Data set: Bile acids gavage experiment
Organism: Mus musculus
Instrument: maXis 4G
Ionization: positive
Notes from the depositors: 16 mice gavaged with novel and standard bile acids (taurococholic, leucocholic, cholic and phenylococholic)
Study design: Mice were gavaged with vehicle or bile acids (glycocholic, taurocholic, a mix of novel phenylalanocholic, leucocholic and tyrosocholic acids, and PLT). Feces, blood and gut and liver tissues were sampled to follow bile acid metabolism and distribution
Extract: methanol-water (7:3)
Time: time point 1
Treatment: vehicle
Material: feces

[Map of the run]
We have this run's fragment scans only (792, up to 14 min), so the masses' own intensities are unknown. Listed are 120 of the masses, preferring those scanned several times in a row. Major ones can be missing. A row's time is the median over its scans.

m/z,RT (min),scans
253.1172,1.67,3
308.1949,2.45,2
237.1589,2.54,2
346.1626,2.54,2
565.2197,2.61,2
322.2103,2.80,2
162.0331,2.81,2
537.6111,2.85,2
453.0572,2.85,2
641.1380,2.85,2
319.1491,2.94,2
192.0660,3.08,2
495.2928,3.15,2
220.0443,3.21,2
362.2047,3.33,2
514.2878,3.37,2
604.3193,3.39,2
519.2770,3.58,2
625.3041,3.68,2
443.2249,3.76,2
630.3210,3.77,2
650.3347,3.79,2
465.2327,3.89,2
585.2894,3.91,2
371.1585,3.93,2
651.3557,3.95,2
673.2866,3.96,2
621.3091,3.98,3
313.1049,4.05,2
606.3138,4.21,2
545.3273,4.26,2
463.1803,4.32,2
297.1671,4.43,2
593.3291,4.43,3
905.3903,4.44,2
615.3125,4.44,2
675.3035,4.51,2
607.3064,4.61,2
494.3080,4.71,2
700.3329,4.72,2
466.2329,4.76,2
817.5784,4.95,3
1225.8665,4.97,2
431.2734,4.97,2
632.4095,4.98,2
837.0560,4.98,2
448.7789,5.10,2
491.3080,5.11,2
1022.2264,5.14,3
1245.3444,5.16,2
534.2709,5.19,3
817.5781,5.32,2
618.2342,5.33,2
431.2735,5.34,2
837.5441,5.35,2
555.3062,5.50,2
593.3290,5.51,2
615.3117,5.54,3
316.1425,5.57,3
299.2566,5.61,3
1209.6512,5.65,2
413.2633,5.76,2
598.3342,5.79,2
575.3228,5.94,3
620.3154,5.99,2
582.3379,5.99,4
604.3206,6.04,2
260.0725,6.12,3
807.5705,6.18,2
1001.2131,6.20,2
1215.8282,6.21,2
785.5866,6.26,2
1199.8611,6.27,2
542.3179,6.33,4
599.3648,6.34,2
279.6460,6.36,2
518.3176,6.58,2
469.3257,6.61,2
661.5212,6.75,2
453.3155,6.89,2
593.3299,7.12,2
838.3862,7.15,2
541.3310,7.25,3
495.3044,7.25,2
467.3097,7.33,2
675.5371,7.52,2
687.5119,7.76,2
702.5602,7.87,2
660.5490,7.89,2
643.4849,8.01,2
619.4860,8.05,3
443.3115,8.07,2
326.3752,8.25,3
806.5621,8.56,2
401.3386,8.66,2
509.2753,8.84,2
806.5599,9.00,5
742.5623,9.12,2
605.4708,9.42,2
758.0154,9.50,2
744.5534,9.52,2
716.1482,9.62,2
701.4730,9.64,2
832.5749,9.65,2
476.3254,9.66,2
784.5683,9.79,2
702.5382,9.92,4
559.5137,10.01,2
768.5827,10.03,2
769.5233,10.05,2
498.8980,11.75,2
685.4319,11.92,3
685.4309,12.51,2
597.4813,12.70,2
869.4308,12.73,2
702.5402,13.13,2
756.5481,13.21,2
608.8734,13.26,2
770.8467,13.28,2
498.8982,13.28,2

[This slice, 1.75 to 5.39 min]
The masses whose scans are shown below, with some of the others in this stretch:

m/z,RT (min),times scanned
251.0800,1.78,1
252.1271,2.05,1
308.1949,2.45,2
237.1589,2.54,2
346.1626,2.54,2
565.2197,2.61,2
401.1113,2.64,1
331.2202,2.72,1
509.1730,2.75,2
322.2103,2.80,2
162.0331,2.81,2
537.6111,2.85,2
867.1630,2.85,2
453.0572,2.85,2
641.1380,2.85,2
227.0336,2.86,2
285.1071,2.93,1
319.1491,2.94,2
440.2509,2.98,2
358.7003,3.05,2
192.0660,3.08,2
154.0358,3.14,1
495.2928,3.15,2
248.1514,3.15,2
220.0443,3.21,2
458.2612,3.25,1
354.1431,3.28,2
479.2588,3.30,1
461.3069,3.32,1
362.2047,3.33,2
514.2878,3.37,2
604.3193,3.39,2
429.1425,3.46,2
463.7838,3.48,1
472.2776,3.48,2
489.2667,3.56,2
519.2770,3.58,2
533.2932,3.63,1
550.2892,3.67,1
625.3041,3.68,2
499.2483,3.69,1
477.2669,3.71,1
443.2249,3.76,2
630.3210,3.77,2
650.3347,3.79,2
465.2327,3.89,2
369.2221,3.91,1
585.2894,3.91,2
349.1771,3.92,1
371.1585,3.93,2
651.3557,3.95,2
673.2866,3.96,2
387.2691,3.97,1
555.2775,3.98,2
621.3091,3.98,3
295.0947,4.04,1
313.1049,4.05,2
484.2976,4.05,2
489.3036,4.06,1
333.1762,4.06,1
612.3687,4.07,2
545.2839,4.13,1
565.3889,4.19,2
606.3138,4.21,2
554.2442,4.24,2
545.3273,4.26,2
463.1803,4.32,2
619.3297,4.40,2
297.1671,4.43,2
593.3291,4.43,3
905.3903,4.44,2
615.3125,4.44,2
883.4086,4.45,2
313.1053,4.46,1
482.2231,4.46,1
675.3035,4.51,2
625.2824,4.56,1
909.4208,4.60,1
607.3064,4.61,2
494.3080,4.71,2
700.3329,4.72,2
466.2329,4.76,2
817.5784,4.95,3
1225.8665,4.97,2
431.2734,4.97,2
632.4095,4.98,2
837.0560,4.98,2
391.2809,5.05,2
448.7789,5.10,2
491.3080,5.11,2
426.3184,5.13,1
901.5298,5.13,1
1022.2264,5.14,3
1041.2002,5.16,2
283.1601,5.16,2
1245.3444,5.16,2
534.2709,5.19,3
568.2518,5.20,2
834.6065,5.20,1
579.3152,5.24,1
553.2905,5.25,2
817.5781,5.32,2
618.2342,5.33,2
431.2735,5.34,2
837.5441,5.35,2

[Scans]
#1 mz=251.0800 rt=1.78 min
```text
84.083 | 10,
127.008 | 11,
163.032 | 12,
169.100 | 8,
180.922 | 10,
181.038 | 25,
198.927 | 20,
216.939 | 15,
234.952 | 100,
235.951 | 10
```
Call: No confident formula. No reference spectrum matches.

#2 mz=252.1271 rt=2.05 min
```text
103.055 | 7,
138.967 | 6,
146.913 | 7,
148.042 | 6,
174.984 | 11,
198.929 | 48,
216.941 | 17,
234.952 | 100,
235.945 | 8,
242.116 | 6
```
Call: Reads as inorganic or metal-containing ion. (p = 0.80)

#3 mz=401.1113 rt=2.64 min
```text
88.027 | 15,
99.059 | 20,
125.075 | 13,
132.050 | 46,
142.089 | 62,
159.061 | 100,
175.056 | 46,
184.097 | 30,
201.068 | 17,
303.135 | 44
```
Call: Neutral losses: H3PO4 to 303.135. No confident formula. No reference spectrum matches.

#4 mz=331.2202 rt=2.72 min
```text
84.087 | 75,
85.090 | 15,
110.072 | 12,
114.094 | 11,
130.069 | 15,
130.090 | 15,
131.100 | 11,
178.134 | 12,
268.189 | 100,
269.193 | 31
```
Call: No confident formula. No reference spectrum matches.

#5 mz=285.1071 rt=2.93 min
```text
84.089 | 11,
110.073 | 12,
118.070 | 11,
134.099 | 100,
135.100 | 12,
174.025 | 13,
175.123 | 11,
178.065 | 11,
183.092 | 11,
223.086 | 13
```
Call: No confident formula. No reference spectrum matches.

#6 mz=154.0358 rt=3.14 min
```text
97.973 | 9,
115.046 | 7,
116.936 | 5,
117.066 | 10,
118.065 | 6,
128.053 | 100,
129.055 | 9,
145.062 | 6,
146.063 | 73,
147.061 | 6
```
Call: No confident formula. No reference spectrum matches.

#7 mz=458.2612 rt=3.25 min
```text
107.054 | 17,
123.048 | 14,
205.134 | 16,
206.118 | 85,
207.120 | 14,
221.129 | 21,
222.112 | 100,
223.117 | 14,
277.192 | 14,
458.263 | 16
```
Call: C25H36N3O5+; most likely C25H35N3O5 as [M+H]+. No structure assigned. (p = 0.95).
Peaks: 458.263 precursor | 277.192 C16H25N2O2+ | 222.112 C12H16NO3+ | 221.129 C12H17N2O2+ | 206.118 C12H16NO2+ | 205.134 C12H17N2O+

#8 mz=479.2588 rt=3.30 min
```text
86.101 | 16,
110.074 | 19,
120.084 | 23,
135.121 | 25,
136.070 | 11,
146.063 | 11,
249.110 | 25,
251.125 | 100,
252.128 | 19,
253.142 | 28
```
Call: Tentative composition C24H40NaO8+. (p = 0.60).
Peaks: 251.125 C12H20NaO4+ | 249.110 C12H18NaO4+

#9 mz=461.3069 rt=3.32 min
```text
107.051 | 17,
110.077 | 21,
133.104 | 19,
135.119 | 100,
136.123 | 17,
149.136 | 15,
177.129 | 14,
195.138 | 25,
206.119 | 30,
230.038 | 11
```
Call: Tentative composition C24H45O8+. This ion alone may not settle the call. Some main peaks are unassigned, so the spectrum may be mixed.

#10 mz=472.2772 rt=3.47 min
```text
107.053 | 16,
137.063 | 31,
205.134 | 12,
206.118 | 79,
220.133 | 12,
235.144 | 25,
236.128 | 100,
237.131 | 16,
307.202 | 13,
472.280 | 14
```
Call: C26H38N3O5+; most likely C26H37N3O5 as [M+H]+. No structure assigned. (p = 0.91).
Possible structures for C26H37N3O5 [M+H]+ (probability): COc1cc(CCC(=O)NCCCN(CCCCN)C(=O)CCc2ccc(O)cc2)ccc1O (in silico), p=12% | COc1cc(CCC(=O)N(CCCCN)CCCNC(=O)CCc2ccc(O)cc2)ccc1O (in silico), p=5% | other, p=83%
Peaks: 472.280 precursor | 307.202 C17H27N2O3+ | 236.128 C13H18NO3+ | 235.144 C13H19N2O2+ | 220.133 C13H18NO2+ | 206.118 C12H16NO2+ | 205.134 C12H17N2O+

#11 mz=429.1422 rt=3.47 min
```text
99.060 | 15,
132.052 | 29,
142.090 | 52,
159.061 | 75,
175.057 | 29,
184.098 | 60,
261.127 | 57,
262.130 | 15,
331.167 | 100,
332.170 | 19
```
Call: C15H30N2O8PS+; most likely C15H29N2O8PS as [M+H]+. No structure assigned. (p = 0.91). Likely class: Carboxylic acids and derivatives.
Possible structures for C15H29N2O8PS [M+H]+ (probability): butanoyl-4'-phosphopantetheine, CCCC(=O)SCCNC(=O)CCNC(=O)C(O)C(C)(C)COP(=O)(O)O, p=47% | other, p=53%
Peaks: 331.167 C15H27N2O4S+ (loss of H3PO4) | 184.098 C9H14NO3+ | 175.057 C11H11S+

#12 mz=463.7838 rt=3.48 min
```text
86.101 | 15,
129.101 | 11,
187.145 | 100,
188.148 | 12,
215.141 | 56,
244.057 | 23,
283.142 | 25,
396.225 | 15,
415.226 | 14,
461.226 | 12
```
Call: No confident formula. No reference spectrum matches.

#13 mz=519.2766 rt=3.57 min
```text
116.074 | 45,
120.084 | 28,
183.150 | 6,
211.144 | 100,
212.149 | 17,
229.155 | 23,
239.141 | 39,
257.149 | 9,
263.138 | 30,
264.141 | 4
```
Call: Ion formula C26H39N4O7+; adduct and structure open. (p = 0.91). Likely class: Carboxylic acids and derivatives.
Peaks: 263.138 C14H19N2O3+ | 257.149 C12H21N2O4+ | 239.141 C12H19N2O3+ | 229.155 C11H21N2O3+ | 211.144 C11H19N2O2+ | 183.150 C10H19N2O+

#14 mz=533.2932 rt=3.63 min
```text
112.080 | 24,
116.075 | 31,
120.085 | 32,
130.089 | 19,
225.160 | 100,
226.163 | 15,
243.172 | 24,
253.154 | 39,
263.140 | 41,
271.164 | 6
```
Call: Ion formula C27H41N4O7+; adduct and structure open. (p = 0.93).
Peaks: 271.164 C13H23N2O4+ | 263.140 C14H19N2O3+ | 253.154 C13H21N2O3+ | 243.172 C12H23N2O3+ | 225.160 C12H21N2O2+

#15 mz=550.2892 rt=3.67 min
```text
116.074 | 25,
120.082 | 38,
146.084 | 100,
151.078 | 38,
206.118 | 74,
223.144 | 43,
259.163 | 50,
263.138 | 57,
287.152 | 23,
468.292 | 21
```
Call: Fragments with one fitting formula: 120.082 C8H10N+. No confident formula. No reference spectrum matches.

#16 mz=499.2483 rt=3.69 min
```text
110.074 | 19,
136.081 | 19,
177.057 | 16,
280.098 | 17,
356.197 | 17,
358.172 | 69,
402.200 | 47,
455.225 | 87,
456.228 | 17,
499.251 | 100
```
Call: C24H36N4NaO6+; most likely C24H36N4O6 as [M+Na]+. No structure assigned. This ion alone may not settle the call. (p = 0.83).
Peaks: 499.251 precursor | 455.225 C22H32N4NaO5+ (loss of C2H4O) | 402.200 C19H29N3NaO5+ (loss of C5H7NO) | 358.172 C17H25N3NaO4+ | 177.057 C13H7N+•

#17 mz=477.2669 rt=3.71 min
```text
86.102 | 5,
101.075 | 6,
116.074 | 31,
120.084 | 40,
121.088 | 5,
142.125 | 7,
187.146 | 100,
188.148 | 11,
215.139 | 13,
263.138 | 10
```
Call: Appears at about the same time as scan 16, and together they fit one molecule, C24H36N4O6, as [M+Na]+ there and [M+H]+ here. That would make the ion C24H37N4O6+.
Possible structures for C24H36N4O6 [M+H]+ (probability): CCC(C)C(NC(=O)C(N)C(C)O)C(=O)NC(Cc1ccccc1)C(=O)N1CCCC1C(=O)O (in silico), p=13% | CC(C)CC(NC(=O)C(N)C(C)O)C(=O)NC(Cc1ccccc1)C(=O)N1CCCC1C(=O)O (in silico), p=8% | other, p=79%
Peaks: 263.138 C14H19N2O3+ | 215.139 C10H19N2O3+ | 187.146 C9H19N2O2+

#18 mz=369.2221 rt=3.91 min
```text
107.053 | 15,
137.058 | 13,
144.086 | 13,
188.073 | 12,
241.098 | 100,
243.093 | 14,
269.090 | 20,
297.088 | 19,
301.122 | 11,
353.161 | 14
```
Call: No confident formula. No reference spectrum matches.

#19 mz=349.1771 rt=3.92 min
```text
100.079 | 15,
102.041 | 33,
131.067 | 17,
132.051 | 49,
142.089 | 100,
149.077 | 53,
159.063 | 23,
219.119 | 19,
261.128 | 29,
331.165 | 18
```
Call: Tentative composition C15H29N2O5S+. Some main peaks are unassigned, so the spectrum may be mixed.

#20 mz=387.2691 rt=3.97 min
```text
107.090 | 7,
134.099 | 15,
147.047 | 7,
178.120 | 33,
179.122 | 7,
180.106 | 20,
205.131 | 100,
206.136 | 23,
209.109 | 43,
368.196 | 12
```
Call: Tentative composition C21H39O6+. The call may need more than this one scan. Some main peaks are unassigned, so the spectrum may be mixed.

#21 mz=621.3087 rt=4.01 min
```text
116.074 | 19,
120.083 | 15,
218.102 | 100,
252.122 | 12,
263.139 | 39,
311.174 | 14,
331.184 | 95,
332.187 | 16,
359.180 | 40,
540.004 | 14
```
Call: C30H45N4O10+; most likely C30H44N4O10 as [M+H]+. No structure assigned. (p = 0.91).
Peaks: 331.184 C10H27N4O8+ | 263.139 C14H19N2O3+ | 252.122 C13H18NO4+ | 218.102 C9H16NO5+

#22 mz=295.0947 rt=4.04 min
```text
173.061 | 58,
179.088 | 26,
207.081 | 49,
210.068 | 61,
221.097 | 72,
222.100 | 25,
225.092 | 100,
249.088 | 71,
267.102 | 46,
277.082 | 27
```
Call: Ion formula C18H15O4+; adduct and structure open. (p = 0.97).
Peaks: 267.102 C17H15O3+ (loss of CO) | 225.092 C15H13O2+ (loss of C3H2O2) | 221.097 C16H13O+ (loss of C2H2O3) | 210.068 C14H10O2+• | 207.081 C15H11O+ (loss of C3H4O3) | 173.061 C11H9O2+

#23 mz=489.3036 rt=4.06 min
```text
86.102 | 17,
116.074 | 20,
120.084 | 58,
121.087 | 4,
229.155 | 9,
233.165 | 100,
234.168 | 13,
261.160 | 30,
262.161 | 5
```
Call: Ion formula C26H41N4O5+; adduct and structure open. (p = 1.00). Likely class: Polypeptides.
Peaks: 261.160 C15H21N2O2+ | 233.165 C14H21N2O+ | 229.155 C11H21N2O3+

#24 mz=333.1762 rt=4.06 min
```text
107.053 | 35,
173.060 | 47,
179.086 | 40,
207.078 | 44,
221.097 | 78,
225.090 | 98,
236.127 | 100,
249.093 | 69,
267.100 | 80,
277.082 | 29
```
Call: C16H26N2NaO4+; most likely C16H26N2O4 as [M+Na]+. No structure assigned. (p = 0.94).
Peaks: 179.086 C14H11+ | 173.060 C11H9O2+

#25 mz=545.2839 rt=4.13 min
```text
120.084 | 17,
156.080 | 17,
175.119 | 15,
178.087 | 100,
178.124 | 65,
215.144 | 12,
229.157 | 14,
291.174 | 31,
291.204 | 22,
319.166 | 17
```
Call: No confident formula. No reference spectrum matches.

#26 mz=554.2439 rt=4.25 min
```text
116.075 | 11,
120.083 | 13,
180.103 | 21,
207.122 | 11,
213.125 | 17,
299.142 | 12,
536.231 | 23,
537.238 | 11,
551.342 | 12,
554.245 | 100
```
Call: C27H34FN7O3P+ fits the precursor's mass; [M+H]+ of C27H33FN7O3P. Structure not assigned.
Peaks: 554.245 precursor | 207.122 C8H13N7+•

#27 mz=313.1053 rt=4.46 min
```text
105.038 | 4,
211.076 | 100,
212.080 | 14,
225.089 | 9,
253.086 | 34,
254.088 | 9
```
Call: Ion formula C18H17O5+; adduct and structure open. (p = 0.98).
Peaks: 253.086 C16H13O3+ (loss of C2H4O2) | 211.076 C14H11O2+

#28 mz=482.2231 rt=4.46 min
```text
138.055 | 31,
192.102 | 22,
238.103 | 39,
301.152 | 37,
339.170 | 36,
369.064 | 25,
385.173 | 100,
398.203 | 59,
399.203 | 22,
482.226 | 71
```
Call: No confident formula. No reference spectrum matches.

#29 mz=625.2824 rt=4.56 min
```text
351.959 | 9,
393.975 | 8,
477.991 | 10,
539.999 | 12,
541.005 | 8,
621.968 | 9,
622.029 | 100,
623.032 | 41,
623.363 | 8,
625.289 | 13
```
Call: Ion formula C30H42N4NaO9+; adduct and structure open. This ion alone may not settle the call. Some main peaks are unassigned, so the spectrum may be mixed.

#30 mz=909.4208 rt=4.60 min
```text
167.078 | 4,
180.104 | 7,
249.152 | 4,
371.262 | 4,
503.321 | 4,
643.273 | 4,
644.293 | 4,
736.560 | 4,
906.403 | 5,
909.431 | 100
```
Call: Tentative composition C50H61N4O12+. This ion alone may not settle the call. (p = 0.62).
Peaks: 909.431 precursor | 371.262 C27H33N+• | 249.152 C18H19N+•

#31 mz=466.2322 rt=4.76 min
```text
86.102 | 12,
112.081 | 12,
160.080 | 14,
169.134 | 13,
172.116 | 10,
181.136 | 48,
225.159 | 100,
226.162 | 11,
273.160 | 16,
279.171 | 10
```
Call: C23H36N3O5S+; most likely C23H35N3O5S as [M+H]+. No structure assigned. (p = 0.88).
Peaks: 279.171 C15H23N2O3+ | 273.160 C16H21N2O2+ | 225.159 C12H21N2O2+ | 172.116 C9H18NS+ | 169.134 C9H17N2O+ | 160.080 C7H14NOS+

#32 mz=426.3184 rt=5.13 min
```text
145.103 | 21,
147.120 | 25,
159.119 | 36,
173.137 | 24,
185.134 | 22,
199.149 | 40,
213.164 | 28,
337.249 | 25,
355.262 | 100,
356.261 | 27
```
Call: Ion formula C24H44NO5+; adduct and structure open. (p = 1.00). Likely class: Steroids and steroid derivatives.
Peaks: 356.261 C23H34NO2+ | 355.262 C24H35O2+ | 213.164 C16H21+ | 199.149 C15H19+ | 185.134 C14H17+

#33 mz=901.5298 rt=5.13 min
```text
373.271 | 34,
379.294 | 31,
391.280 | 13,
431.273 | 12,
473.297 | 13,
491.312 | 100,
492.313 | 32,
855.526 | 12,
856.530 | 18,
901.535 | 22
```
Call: Neutral losses: CH2O2 to 855.526. No confident formula. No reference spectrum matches.

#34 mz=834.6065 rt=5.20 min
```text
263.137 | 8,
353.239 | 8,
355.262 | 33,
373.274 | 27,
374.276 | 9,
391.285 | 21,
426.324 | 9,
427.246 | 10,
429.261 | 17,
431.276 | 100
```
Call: Tentative composition C48H84NO10+. (p = 0.85).
Peaks: 431.276 C33H35+ | 427.246 C26H35O5+ | 426.324 C24H44NO5+ | 391.285 C24H39O4+ | 373.274 C24H37O3+ | 355.262 C24H35O2+

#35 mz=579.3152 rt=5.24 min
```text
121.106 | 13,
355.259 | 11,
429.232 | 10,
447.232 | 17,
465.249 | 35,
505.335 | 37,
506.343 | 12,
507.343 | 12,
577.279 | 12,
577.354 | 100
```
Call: Tentative composition C32H43N4O6+. A better scan would help confirm this. Some main peaks are unassigned, so the spectrum may be mixed.

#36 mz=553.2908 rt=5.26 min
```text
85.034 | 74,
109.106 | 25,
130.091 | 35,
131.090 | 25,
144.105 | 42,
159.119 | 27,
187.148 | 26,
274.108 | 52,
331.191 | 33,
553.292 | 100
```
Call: No confident formula. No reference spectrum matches.

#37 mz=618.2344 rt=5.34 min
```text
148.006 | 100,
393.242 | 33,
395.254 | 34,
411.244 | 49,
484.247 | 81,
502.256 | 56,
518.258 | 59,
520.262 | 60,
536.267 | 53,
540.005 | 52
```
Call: Tentatively 3-Sulfocholyltaurine, CC(CCC(=O)NCCS(=O)(=O)O)C1CCC2C3C(O)CC4CC(OS(=O)(=O)O)CCC4(C)C3CC(O)C12C or a related isomer (C26H45NO10S2, [M+Na]+). (p = 0.50). Likely class: Steroids and steroid derivatives.
Possible structures for C26H45NO10S2 [M+Na]+ (probability): 3-Sulfocholyltaurine, CC(CCC(=O)NCCS(=O)(=O)O)C1CCC2C3C(O)CC4CC(OS(=O)(=O)O)CCC4(C)C3CC(O)C12C, p=7% | CC(CCC(=O)NCCS(=O)(=O)O)C1CCC2C3C(OS(=O)(=O)O)CC4CC(O)CCC4(C)C3CC(O)C12C, p=4% | other, p=89%
Peaks: 536.267 C26H43NNaO7S+ (loss of H2O3S) | 520.262 C24H42NO9S+ (loss of C2H3NaOS) | 411.244 C19H39O7S+ | 148.006 C4H6NO3S+

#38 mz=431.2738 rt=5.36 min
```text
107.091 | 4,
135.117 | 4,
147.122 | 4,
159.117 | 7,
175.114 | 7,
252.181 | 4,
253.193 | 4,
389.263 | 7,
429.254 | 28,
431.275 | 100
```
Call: Ion formula C24H40NaO5+; adduct and structure open. A better scan would help confirm this.

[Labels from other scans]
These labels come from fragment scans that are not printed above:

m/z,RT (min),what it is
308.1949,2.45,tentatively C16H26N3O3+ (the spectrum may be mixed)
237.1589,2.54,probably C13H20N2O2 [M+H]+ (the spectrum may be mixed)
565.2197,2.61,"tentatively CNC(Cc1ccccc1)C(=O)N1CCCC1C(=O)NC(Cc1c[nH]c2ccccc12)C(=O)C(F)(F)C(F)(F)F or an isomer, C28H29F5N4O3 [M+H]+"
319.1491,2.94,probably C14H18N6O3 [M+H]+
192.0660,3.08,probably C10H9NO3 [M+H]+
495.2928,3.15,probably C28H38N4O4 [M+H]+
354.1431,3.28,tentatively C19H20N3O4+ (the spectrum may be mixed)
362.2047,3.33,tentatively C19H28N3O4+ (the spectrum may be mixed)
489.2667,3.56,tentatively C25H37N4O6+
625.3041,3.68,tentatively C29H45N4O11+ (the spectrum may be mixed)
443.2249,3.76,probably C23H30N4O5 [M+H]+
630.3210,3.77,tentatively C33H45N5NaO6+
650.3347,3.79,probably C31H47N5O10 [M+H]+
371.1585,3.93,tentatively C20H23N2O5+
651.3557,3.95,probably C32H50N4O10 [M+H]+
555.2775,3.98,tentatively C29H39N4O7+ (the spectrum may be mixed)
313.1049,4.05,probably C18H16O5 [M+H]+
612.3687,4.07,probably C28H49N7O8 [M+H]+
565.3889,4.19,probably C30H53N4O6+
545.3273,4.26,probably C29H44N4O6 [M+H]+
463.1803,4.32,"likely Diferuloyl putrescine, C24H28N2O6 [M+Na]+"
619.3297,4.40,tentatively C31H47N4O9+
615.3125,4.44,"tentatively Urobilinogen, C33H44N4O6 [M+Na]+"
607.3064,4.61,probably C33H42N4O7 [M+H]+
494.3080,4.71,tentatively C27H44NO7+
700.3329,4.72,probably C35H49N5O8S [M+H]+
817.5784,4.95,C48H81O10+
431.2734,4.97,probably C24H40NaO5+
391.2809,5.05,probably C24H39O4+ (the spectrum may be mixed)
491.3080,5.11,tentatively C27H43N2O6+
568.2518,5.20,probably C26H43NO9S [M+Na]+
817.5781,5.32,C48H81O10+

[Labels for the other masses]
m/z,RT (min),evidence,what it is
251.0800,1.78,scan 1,no label
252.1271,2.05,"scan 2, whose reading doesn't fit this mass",no label
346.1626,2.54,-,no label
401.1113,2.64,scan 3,no label
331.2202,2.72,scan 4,no label
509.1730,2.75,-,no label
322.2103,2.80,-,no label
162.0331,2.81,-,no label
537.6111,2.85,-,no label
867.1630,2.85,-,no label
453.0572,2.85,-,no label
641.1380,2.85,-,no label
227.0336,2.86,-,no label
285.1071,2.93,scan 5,no label
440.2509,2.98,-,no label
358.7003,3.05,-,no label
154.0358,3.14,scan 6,no label
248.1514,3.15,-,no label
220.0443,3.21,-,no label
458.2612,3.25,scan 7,probably C25H35N3O5 [M+H]+
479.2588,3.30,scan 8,tentatively C24H40NaO8+
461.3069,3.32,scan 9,tentatively C24H45O8+ (the spectrum may be mixed)
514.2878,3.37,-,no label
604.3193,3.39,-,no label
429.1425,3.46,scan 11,probably C15H29N2O8PS [M+H]+
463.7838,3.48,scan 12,no label
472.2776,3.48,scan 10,probably C26H37N3O5 [M+H]+
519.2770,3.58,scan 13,C26H39N4O7+
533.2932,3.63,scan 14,C27H41N4O7+
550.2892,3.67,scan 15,no label
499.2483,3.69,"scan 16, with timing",probably [M+Na]+ of the molecule that gives 477.2669 (C24H36N4O6)
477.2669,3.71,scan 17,probably C24H36N4O6 [M+H]+
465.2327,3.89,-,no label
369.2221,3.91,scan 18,no label
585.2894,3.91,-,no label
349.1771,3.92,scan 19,tentatively C15H29N2O5S+ (the spectrum may be mixed)
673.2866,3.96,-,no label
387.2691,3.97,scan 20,tentatively C21H39O6+ (the spectrum may be mixed)
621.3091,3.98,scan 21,probably C30H44N4O10 [M+H]+
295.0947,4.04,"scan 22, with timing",probably [M+H-H2O]+ of the molecule that gives 313.1049 (C18H16O5)
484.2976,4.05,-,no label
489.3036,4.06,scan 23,C26H41N4O5+
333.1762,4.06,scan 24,probably C16H26N2O4 [M+Na]+
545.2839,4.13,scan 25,no label
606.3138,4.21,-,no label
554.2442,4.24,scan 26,probably C27H33FN7O3P [M+H]+
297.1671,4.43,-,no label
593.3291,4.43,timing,probably [M+H]+ of the molecule that gives 615.3125 (tentatively Urobilinogen)
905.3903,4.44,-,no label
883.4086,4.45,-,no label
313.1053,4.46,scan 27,C18H17O5+
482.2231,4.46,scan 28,no label
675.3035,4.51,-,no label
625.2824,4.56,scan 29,probably C30H42N4NaO9+ (the spectrum may be mixed)
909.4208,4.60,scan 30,tentatively C50H61N4O12+
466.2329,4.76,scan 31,probably C23H35N3O5S [M+H]+
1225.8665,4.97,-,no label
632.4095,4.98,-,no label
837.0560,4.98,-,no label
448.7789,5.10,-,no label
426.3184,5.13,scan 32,C24H44NO5+
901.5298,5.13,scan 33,no label
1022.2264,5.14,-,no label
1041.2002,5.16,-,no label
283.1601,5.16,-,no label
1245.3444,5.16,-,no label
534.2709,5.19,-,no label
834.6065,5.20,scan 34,tentatively C48H84NO10+
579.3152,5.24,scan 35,tentatively C32H43N4O6+ (the spectrum may be mixed)
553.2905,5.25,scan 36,no label
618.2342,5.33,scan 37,"tentatively 3-Sulfocholyltaurine or an isomer, C26H45NO10S2 [M+Na]+"
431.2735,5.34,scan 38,probably C24H40NaO5+
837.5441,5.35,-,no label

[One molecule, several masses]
- At 3.71 min, 2 masses probably come from one molecule, C24H36N4O6: 477.2669 [M+H]+ and 499.2483 [M+Na]+.
- At 4.05 min, 2 masses probably come from one molecule, C18H16O5: 313.1049 [M+H]+ and 295.0947 [M+H-H2O]+.
- At 4.44 min, 2 masses probably come from one molecule, tentatively Urobilinogen (C33H44N4O6): 615.3125 [M+Na]+ and 593.3291 [M+H]+.